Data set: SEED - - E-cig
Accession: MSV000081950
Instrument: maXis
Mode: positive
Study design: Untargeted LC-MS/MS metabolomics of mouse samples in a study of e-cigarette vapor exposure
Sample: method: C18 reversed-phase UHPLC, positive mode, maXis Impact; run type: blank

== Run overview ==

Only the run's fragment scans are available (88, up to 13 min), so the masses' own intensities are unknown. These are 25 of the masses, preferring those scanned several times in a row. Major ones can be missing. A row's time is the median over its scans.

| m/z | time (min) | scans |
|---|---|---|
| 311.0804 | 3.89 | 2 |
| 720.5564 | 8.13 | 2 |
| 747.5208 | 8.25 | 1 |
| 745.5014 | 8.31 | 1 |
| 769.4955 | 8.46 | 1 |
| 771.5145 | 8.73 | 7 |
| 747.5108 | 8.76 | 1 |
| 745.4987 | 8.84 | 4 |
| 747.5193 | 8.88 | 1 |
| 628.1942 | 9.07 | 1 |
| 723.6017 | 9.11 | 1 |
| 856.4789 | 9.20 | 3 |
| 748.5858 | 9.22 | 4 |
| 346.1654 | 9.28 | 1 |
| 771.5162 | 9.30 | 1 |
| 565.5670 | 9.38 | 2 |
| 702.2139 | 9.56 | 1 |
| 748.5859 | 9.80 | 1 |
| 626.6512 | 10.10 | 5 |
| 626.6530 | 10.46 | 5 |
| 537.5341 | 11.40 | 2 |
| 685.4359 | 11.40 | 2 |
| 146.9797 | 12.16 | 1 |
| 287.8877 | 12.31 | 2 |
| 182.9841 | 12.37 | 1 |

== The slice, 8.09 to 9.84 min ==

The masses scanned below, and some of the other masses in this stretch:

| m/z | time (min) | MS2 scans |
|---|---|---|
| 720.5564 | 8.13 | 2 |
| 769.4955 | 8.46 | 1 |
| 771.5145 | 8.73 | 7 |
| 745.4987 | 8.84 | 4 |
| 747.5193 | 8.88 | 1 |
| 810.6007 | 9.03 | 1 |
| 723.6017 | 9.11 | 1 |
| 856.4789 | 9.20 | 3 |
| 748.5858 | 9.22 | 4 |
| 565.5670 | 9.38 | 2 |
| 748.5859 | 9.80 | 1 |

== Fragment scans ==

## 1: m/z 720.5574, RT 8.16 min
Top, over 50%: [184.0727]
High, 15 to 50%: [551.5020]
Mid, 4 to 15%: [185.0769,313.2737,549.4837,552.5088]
[M+H]+ of PC 31:0, C39H78NO8P (rule-based lipid annotation).
Peaks:
552.5088 C38H66NO+
551.5020 C35H67O4+ (C4H12NO4P lost)
549.4837 C35H65O4+
313.2737 C19H37O3+
184.0727 C5H15NO4P+

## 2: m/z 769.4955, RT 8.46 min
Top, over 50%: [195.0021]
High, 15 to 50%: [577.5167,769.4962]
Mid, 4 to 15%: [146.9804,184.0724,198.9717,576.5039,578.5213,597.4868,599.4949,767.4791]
Likely formula C40H75O10P ([M+Na]+, ion C40H75NaO10P+). Confidence 0.97.
Peaks:
769.4962 precursor
195.0021 C3H9NaO6P+
146.9804 C2H5NaO4P+

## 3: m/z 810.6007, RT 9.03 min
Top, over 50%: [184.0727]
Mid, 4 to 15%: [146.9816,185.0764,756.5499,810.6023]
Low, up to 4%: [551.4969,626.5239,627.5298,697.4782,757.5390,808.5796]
Likely formula C46H84NO8P ([M+H]+, ion C46H85NO8P+). Confidence 0.94.
Peaks:
810.6023 precursor
756.5499 C42H79NO8P+ (C4H6 lost)
184.0727 C5H15NO4P+

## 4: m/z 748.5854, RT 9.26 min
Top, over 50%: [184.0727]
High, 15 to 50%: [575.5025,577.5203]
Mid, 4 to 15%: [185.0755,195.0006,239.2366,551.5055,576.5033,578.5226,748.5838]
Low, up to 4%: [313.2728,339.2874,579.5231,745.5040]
[M+H]+ of PC 33:0, C41H82NO8P (rule-based lipid annotation).
Peaks:
748.5838 precursor
239.2366 C16H31O+
184.0727 C5H15NO4P+

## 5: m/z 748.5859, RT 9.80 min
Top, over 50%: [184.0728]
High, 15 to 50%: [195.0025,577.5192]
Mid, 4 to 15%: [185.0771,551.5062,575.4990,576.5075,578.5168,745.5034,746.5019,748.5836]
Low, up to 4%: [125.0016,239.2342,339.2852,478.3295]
Level 3: PC 33:0 | C41H82NO8P | [M+H]+.
Peaks:
748.5836 precursor
576.5075 C33H71NO4P+ (C8H12O4 lost)
184.0728 C5H15NO4P+

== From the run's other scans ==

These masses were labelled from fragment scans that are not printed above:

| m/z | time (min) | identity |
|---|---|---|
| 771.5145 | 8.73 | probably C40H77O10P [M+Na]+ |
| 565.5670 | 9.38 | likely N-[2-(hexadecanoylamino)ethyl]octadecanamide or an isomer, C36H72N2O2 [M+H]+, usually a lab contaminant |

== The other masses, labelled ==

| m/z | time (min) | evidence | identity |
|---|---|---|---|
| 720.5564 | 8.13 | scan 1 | PC 31:0, C39H78NO8P [M+H]+ |
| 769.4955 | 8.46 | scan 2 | probably C40H75O10P [M+Na]+ |
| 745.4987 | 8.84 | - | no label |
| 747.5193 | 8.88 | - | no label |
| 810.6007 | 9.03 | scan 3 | probably C46H84NO8P [M+H]+ |
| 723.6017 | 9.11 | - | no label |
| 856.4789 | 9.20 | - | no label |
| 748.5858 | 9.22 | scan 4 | PC 33:0, C41H82NO8P [M+H]+ |
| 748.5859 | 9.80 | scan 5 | PC 33:0, C41H82NO8P [M+H]+ |